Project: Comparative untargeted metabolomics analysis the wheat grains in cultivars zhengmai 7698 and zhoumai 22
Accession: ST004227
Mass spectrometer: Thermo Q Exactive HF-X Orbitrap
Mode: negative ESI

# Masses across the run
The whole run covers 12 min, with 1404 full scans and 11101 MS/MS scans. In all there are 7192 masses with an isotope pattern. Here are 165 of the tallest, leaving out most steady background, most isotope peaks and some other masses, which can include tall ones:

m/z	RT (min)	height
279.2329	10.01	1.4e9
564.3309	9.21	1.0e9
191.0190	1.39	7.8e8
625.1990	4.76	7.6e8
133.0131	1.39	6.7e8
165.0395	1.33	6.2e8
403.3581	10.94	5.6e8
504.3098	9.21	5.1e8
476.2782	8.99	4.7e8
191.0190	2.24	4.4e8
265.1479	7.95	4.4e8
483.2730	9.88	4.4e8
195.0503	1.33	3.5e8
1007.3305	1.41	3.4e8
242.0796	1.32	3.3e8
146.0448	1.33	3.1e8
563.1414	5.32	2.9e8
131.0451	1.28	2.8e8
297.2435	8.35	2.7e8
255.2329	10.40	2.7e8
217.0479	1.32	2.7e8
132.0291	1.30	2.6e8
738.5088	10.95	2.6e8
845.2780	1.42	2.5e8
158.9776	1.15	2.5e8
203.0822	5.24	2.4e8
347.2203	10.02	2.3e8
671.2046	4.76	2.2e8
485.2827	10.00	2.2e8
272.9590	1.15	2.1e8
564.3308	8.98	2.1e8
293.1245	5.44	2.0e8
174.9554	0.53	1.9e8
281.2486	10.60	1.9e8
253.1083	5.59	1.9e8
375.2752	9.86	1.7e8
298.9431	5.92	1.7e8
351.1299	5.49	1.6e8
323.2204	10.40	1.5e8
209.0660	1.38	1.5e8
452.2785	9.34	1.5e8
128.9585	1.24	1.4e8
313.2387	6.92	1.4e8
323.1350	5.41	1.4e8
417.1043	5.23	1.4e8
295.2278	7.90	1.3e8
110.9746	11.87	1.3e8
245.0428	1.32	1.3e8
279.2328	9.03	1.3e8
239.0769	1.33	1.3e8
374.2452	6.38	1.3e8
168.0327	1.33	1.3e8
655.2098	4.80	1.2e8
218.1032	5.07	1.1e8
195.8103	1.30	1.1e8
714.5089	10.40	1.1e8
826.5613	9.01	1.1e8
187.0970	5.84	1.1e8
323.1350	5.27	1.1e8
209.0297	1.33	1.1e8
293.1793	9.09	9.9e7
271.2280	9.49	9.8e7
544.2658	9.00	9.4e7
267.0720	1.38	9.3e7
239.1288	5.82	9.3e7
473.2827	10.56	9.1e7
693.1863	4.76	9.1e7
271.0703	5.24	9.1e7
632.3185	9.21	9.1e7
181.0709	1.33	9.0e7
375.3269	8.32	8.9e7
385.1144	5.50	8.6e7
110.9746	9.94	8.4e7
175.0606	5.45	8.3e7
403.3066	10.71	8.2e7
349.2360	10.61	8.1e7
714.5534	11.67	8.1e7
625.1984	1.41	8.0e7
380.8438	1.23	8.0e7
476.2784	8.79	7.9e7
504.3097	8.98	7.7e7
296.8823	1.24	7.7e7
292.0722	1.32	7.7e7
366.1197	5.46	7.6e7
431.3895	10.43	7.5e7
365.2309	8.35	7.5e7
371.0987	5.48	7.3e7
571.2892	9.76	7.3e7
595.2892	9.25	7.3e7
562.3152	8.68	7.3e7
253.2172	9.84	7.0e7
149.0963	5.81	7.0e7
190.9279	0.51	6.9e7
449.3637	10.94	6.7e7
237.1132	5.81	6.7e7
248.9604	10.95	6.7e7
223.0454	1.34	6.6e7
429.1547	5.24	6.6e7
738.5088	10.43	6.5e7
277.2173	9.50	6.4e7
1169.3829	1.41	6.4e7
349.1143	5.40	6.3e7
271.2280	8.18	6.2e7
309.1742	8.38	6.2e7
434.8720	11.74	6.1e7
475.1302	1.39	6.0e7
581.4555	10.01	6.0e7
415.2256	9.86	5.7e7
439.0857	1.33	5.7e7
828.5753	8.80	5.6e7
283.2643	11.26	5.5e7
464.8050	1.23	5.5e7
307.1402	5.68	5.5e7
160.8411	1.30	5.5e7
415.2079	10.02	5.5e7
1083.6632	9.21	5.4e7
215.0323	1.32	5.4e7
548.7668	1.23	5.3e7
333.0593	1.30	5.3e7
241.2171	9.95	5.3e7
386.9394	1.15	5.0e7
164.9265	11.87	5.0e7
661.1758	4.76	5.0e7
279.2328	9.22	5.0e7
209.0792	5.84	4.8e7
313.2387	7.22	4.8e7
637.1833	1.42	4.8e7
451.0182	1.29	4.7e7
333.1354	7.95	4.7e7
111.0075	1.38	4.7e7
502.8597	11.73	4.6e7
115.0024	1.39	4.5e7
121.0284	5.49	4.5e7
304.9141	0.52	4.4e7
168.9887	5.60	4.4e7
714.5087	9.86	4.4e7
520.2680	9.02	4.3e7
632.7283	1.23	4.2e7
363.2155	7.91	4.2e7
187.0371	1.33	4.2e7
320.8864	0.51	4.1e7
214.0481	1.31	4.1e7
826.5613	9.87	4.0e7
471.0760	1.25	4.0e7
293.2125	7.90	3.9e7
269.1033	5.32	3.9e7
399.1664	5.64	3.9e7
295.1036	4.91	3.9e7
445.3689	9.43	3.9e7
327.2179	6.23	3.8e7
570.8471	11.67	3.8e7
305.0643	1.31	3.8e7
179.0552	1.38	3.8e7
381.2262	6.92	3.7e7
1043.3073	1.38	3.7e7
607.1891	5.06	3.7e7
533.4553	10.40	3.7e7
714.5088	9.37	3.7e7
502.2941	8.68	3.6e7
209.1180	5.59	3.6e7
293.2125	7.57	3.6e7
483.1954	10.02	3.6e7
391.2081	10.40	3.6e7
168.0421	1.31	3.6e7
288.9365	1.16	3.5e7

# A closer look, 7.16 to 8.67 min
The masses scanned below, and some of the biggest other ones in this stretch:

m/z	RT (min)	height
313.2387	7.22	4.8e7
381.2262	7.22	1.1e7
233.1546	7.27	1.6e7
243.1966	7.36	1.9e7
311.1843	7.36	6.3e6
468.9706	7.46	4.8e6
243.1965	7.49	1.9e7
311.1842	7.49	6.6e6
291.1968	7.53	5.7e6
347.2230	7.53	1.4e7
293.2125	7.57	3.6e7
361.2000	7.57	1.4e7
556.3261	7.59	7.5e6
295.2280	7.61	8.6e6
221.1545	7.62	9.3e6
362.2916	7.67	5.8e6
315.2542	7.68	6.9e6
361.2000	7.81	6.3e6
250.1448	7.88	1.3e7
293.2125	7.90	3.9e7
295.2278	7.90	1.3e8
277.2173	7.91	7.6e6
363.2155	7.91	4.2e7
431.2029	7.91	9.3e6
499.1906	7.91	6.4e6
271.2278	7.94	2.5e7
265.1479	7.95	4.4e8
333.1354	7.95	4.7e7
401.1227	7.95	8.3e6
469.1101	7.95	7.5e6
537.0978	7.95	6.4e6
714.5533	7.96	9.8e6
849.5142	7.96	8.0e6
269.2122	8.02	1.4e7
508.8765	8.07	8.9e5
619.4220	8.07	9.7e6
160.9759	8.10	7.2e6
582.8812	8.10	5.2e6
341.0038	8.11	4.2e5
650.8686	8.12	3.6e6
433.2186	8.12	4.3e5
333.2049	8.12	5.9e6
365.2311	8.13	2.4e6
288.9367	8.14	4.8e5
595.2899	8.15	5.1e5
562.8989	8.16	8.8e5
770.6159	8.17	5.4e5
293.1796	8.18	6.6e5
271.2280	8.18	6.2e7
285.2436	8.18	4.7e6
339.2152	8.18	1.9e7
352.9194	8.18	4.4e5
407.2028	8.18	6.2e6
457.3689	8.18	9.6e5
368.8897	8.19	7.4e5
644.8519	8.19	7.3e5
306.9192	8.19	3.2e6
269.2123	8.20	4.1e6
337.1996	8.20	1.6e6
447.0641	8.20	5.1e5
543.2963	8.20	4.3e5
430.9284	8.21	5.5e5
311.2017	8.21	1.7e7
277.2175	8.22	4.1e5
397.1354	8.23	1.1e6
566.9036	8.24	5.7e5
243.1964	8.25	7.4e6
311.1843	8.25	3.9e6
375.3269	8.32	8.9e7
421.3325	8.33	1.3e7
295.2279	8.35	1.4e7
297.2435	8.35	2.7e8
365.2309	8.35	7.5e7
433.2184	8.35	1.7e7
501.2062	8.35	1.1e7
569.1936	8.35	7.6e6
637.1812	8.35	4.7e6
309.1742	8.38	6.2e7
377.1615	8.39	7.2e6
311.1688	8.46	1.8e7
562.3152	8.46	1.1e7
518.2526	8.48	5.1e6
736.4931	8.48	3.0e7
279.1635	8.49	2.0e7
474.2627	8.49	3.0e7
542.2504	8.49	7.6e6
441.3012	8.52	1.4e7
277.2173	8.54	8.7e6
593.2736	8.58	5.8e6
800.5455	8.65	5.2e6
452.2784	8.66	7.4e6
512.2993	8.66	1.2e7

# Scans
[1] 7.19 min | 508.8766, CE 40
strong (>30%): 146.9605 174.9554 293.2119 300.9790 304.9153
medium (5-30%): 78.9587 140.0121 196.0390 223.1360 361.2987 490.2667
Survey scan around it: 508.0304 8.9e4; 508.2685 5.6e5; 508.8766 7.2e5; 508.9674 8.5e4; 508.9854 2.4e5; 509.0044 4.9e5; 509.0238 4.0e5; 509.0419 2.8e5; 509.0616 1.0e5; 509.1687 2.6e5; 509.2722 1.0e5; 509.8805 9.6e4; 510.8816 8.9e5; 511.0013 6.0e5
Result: Reads as inorganic or metal-containing ion. Estimated probability 0.80. The spectrum may be mixed.

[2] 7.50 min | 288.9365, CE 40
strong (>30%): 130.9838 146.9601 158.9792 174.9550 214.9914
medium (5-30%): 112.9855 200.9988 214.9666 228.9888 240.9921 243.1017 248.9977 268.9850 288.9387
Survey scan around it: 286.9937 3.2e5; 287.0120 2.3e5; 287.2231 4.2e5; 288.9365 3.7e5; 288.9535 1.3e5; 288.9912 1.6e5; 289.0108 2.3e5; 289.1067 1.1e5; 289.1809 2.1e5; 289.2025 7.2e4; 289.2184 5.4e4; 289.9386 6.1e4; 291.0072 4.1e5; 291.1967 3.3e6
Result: Reads as inorganic or metal-containing ion. A better scan would help confirm this. Estimated probability 0.78. The spectrum may be mixed.

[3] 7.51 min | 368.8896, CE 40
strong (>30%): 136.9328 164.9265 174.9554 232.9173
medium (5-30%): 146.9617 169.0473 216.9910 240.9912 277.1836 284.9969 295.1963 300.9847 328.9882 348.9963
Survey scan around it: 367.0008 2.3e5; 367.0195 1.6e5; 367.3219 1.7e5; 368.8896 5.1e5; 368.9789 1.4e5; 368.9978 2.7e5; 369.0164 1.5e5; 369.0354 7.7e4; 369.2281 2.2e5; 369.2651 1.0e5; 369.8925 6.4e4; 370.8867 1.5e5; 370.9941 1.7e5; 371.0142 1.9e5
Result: Reads as inorganic or metal-containing ion. Estimated probability 0.80. The spectrum may be mixed.

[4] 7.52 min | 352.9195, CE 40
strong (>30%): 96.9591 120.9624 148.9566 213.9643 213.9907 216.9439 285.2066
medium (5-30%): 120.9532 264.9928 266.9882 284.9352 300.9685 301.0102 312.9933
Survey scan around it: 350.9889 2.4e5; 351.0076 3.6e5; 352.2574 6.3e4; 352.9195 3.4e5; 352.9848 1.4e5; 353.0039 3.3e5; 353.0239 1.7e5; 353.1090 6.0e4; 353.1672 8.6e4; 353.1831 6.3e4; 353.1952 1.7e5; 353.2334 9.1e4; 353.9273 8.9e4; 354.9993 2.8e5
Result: Reads as inorganic or metal-containing ion. Estimated probability 0.80. The spectrum may be mixed.

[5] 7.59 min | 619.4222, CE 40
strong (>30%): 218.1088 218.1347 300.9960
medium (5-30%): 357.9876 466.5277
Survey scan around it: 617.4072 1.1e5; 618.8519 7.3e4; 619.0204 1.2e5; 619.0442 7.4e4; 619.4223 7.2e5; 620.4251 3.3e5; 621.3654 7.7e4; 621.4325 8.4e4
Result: Ion formula probably C36H59O8-.

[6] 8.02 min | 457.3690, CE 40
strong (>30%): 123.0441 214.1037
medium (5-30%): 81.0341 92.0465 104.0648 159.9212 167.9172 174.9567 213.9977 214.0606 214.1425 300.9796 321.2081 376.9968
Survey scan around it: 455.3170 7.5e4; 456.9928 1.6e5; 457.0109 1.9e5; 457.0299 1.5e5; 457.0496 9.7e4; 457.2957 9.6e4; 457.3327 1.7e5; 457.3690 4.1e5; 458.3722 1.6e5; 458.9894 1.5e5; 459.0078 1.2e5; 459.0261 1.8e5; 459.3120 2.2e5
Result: No confident match or formula. The spectrum may be mixed.

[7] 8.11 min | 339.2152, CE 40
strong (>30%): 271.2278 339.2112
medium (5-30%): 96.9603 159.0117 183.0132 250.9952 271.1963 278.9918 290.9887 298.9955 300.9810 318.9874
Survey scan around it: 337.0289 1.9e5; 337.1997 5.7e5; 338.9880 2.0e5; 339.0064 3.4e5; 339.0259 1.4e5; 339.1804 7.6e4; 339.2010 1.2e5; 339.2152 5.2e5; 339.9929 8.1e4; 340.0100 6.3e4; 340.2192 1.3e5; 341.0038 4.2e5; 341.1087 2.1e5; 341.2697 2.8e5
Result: Composition C17H32NaO5-; not identified further. Another ion of the same compound would help confirm this. The spectrum may be mixed.

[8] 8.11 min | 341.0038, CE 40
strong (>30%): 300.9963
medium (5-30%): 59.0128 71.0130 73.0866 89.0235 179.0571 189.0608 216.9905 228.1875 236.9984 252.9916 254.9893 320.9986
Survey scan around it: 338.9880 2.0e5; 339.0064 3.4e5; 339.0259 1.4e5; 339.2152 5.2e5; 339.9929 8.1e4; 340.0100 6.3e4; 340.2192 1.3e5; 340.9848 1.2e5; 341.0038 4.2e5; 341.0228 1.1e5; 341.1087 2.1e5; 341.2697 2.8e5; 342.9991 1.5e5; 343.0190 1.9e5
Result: Candidate ion formulas, none certain: C9H14N2O6PS2- 0.13. The spectrum may be mixed.

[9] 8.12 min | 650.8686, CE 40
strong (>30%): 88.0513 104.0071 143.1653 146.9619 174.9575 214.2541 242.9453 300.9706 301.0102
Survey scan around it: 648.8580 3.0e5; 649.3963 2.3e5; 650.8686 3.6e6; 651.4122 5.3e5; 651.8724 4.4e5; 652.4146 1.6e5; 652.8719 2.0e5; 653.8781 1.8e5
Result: Reads as inorganic or metal-containing ion. A better scan would help confirm this. Estimated probability 0.78.

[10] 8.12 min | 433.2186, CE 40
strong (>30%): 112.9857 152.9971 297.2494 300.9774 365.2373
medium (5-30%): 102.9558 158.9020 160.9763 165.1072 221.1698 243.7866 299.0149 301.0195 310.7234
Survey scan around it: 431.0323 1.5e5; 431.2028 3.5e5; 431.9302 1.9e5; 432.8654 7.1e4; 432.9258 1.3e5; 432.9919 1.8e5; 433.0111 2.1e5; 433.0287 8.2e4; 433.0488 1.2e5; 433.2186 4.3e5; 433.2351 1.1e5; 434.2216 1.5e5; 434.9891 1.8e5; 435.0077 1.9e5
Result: Ion formula probably C22H32F3O5-. Another ion of the same compound would help confirm this. Much of the strong signal is not assigned to this ion. The spectrum may be mixed.

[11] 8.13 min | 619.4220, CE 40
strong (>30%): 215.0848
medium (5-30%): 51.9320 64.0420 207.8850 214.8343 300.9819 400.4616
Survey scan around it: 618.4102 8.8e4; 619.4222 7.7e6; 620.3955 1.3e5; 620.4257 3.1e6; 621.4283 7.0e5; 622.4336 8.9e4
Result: Ion formula probably C36H59O8-. Estimated probability 0.78.
Ranked candidates for C35H58O6 [M+HCOO]-:
- 19% Stigmasterol glucoside, CCC(C=CC(C)C1CCC2C3CC=C4CC(OC5OC(CO)C(O)C(O)C5O)CCC4(C)C3CCC12C)C(C)C
- 81% other

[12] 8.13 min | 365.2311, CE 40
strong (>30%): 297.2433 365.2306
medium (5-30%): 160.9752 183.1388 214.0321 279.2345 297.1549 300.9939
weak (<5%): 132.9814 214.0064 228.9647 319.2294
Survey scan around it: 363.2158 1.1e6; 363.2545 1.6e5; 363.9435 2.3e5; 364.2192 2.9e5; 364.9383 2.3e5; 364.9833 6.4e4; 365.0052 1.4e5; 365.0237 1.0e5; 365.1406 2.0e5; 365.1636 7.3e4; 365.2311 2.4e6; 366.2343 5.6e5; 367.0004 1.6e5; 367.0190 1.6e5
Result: Composition C19H34NaO5-; not identified further. Another ion of the same compound would help confirm this.

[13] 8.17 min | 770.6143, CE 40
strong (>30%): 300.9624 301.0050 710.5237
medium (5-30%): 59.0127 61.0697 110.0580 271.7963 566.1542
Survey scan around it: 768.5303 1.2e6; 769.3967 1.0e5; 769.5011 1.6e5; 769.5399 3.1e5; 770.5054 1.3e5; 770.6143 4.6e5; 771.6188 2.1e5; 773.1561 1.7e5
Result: Ion formula probably C44H84NO9-. A better scan would help confirm this. Much of the strong signal is not assigned to this ion.

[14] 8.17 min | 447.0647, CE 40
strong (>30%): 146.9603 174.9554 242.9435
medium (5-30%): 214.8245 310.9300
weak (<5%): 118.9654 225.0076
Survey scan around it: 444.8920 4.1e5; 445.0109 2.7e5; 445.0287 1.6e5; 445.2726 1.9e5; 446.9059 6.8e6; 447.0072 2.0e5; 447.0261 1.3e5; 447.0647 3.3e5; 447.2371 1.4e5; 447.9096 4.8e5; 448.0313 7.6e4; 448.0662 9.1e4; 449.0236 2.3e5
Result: Reads as inorganic or metal-containing ion. Estimated probability 0.80. The spectrum may be mixed.

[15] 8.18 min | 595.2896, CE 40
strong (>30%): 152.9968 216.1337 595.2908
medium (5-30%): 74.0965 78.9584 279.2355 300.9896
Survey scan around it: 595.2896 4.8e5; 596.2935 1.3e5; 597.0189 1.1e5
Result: Composition C27H48O12P-; not identified further. A better scan would help confirm this.

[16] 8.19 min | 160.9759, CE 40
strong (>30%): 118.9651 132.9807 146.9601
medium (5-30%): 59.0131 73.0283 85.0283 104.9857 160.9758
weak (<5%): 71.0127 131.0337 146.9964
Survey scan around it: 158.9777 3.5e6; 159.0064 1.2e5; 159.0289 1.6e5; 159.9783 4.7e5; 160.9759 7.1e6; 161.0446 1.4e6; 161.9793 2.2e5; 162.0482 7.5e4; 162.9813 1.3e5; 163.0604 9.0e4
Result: Neutral losses: CO to 132.9807, C2H2O to 118.9651.

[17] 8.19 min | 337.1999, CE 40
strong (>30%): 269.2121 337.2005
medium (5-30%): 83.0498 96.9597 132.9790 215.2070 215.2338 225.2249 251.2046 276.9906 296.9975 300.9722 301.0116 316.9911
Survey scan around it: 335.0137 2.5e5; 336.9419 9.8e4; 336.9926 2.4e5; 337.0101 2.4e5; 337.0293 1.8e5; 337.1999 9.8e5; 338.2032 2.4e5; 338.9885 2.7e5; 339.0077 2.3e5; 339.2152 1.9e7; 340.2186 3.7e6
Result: Ion formula probably C17H30NaO5-. Another ion of the same compound would help confirm this.

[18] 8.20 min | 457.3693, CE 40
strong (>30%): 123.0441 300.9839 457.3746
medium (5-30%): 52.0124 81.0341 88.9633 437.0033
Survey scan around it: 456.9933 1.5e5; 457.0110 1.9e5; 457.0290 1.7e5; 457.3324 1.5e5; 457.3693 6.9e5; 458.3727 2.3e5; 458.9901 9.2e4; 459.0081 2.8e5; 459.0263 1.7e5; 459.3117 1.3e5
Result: No annotation.

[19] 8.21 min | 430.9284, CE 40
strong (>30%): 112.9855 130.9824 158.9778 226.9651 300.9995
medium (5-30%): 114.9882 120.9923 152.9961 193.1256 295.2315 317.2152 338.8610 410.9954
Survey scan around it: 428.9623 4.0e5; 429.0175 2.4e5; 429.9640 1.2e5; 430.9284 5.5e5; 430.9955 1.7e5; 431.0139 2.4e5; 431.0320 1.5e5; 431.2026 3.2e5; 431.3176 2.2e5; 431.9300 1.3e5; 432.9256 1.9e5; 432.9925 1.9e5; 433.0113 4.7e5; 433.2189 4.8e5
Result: Reads as inorganic or metal-containing ion. A better scan would help confirm this. Estimated probability 0.78. The spectrum may be mixed.

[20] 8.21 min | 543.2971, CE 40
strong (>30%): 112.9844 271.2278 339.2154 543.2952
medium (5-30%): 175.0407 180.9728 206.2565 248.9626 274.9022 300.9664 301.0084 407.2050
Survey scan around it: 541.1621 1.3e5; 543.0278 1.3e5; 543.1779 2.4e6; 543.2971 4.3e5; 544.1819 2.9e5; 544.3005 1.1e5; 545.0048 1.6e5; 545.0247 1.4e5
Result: Candidate ion formulas, none certain: C26H48N4O2PS2- 0.25. The spectrum may be mixed.

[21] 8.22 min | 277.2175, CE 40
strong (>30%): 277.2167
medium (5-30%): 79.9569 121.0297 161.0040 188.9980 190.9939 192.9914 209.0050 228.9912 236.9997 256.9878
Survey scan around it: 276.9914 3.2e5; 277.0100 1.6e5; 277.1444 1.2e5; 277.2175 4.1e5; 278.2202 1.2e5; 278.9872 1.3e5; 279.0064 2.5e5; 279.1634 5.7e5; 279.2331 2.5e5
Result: Ion formula probably C18H29O2-. A better scan would help confirm this. The spectrum may be mixed.

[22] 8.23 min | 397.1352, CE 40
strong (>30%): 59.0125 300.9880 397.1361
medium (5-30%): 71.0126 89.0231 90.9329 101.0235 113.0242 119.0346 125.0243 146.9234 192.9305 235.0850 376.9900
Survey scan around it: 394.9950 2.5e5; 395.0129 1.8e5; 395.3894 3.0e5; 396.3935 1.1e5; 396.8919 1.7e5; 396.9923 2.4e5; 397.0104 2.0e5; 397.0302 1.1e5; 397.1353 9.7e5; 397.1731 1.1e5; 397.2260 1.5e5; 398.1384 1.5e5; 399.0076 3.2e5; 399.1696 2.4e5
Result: No annotation. The spectrum may be mixed.

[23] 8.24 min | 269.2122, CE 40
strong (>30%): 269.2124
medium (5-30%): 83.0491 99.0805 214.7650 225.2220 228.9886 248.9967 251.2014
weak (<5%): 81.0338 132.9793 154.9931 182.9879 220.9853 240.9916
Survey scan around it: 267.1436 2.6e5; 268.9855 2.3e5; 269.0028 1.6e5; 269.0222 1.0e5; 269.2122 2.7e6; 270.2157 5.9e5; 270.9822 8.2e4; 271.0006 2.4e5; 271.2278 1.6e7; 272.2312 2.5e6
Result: Unassigned.

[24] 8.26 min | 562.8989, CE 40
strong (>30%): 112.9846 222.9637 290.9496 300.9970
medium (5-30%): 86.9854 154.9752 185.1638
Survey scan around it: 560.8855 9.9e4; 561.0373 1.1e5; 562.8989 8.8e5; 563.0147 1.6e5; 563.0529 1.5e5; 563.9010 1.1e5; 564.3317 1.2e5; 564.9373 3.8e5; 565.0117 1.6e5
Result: Reads as inorganic or metal-containing ion. Estimated probability 0.80.

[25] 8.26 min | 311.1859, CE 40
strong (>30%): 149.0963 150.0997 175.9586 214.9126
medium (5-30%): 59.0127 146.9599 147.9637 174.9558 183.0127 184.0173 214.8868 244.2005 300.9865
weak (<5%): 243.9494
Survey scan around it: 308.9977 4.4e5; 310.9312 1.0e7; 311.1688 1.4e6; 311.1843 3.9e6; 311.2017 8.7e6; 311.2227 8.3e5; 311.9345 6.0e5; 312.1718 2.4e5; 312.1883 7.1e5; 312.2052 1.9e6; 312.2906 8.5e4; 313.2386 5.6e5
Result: Unknown. The spectrum may be mixed.

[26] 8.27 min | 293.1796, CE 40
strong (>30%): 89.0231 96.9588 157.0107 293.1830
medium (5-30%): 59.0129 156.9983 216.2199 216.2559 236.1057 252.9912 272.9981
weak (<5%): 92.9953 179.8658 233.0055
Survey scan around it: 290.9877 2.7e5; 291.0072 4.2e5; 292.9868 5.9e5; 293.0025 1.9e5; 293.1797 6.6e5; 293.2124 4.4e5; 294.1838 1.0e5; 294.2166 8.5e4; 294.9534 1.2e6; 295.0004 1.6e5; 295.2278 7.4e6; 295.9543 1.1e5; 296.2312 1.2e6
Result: Candidate ion formulas, none certain: C14H29O4S- 0.46. The spectrum may be mixed.

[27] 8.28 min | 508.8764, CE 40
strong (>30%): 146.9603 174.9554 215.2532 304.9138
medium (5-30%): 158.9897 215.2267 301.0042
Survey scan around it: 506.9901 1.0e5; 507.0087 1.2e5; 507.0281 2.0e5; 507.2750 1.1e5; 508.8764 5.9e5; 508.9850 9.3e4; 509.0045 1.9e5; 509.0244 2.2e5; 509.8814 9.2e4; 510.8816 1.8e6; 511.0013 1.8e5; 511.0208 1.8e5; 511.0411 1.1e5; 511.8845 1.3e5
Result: Reads as inorganic or metal-containing ion. Estimated probability 0.80.

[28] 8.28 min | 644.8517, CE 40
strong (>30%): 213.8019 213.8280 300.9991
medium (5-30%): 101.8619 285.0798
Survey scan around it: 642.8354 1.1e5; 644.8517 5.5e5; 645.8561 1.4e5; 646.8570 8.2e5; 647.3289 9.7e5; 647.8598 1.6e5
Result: Reads as inorganic or metal-containing ion. Estimated probability 0.65.

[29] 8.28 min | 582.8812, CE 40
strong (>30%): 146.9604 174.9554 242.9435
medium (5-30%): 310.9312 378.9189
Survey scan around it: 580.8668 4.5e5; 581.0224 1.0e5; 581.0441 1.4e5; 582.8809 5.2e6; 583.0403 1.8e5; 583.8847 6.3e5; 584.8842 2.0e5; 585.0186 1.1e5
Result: Reads as inorganic or metal-containing ion. Estimated probability 0.80.

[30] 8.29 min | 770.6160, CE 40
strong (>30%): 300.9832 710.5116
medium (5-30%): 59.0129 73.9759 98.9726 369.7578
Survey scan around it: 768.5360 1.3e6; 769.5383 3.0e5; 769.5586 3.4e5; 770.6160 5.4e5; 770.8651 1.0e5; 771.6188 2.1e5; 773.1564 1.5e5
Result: Ion formula probably C44H84NO9-. A better scan would help confirm this. Much of the strong signal is not assigned to this ion.

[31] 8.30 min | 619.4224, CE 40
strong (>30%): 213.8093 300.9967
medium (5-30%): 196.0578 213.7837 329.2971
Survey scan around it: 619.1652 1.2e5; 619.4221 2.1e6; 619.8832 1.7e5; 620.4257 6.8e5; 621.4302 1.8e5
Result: Ion formula probably C36H59O8-. A better scan would help confirm this. Much of the strong signal is not assigned to this ion.

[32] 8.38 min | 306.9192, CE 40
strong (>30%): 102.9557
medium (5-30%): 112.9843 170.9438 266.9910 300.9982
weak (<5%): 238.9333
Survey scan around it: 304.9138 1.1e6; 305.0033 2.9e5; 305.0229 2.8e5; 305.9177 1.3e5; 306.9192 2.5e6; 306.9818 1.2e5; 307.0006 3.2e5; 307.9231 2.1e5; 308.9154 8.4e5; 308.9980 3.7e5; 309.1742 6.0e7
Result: Reads as inorganic or metal-containing ion. Estimated probability 0.80.

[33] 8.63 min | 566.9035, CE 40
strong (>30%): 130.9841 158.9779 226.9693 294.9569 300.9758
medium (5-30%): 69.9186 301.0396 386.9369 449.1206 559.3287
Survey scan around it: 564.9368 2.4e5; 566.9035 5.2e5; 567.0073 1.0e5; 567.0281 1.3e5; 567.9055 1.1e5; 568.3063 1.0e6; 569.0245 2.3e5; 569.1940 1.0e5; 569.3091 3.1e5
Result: Reads as inorganic or metal-containing ion. Estimated probability 0.80.

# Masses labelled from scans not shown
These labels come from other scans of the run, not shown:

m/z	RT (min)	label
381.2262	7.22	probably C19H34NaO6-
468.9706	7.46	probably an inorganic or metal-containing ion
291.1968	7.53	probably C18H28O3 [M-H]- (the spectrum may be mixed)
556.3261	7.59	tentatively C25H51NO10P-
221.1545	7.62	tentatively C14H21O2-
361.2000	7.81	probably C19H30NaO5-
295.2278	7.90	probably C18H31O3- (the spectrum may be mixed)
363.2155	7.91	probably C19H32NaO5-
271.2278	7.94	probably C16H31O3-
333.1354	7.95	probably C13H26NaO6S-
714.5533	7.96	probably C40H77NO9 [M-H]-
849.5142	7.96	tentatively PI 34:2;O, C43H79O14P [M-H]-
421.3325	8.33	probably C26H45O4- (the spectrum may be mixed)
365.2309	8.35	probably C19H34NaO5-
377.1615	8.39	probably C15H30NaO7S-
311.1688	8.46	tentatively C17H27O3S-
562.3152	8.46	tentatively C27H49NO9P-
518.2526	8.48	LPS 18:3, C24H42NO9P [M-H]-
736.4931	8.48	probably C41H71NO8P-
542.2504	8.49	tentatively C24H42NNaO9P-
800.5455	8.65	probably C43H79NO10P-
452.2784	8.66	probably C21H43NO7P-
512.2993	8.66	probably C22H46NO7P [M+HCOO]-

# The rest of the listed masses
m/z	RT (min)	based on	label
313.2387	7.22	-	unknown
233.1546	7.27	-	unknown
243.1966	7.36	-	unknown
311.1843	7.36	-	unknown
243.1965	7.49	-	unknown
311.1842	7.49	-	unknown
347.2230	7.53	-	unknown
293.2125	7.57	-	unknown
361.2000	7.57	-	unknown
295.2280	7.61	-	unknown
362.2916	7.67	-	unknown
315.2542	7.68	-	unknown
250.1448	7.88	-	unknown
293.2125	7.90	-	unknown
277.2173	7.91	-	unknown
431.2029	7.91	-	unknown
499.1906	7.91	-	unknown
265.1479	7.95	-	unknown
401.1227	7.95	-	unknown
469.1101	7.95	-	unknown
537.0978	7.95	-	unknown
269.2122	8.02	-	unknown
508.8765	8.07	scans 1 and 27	probably an inorganic or metal-containing ion
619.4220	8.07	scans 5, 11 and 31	tentatively C36H59O8-
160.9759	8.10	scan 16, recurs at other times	unknown (perhaps background, or a peak's tail)
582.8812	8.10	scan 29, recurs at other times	probably an inorganic or metal-containing ion (perhaps background, or a peak's tail)
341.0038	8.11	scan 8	unknown
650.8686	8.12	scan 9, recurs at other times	probably an inorganic or metal-containing ion (perhaps background, or a peak's tail)
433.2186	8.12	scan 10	tentatively C22H32F3O5- (the spectrum may be mixed)
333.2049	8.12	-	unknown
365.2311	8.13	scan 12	probably C19H34NaO5-
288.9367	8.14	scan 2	probably an inorganic or metal-containing ion
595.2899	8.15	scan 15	probably C27H48O12P-
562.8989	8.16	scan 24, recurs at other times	probably an inorganic or metal-containing ion (perhaps background, or a peak's tail)
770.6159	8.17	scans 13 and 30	tentatively C44H84NO9- (the spectrum may be mixed)
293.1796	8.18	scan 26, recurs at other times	unknown (perhaps background, or a peak's tail)
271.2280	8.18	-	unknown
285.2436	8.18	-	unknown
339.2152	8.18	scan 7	probably C17H32NaO5- (the spectrum may be mixed)
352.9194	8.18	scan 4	probably an inorganic or metal-containing ion
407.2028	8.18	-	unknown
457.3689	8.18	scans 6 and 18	unknown
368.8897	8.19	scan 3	probably an inorganic or metal-containing ion
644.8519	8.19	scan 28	probably an inorganic or metal-containing ion
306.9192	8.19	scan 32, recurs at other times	probably an inorganic or metal-containing ion (perhaps background, or a peak's tail)
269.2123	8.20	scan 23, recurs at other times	unknown (perhaps background, or a peak's tail)
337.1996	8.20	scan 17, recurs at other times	tentatively C17H30NaO5- (perhaps background, or a peak's tail)
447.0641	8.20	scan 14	probably an inorganic or metal-containing ion
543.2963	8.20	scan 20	unknown
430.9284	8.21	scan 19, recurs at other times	probably an inorganic or metal-containing ion (perhaps background, or a peak's tail)
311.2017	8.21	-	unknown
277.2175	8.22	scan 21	tentatively C18H29O2- (the spectrum may be mixed)
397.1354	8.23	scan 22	unknown
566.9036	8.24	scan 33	probably an inorganic or metal-containing ion
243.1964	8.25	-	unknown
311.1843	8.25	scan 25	unknown
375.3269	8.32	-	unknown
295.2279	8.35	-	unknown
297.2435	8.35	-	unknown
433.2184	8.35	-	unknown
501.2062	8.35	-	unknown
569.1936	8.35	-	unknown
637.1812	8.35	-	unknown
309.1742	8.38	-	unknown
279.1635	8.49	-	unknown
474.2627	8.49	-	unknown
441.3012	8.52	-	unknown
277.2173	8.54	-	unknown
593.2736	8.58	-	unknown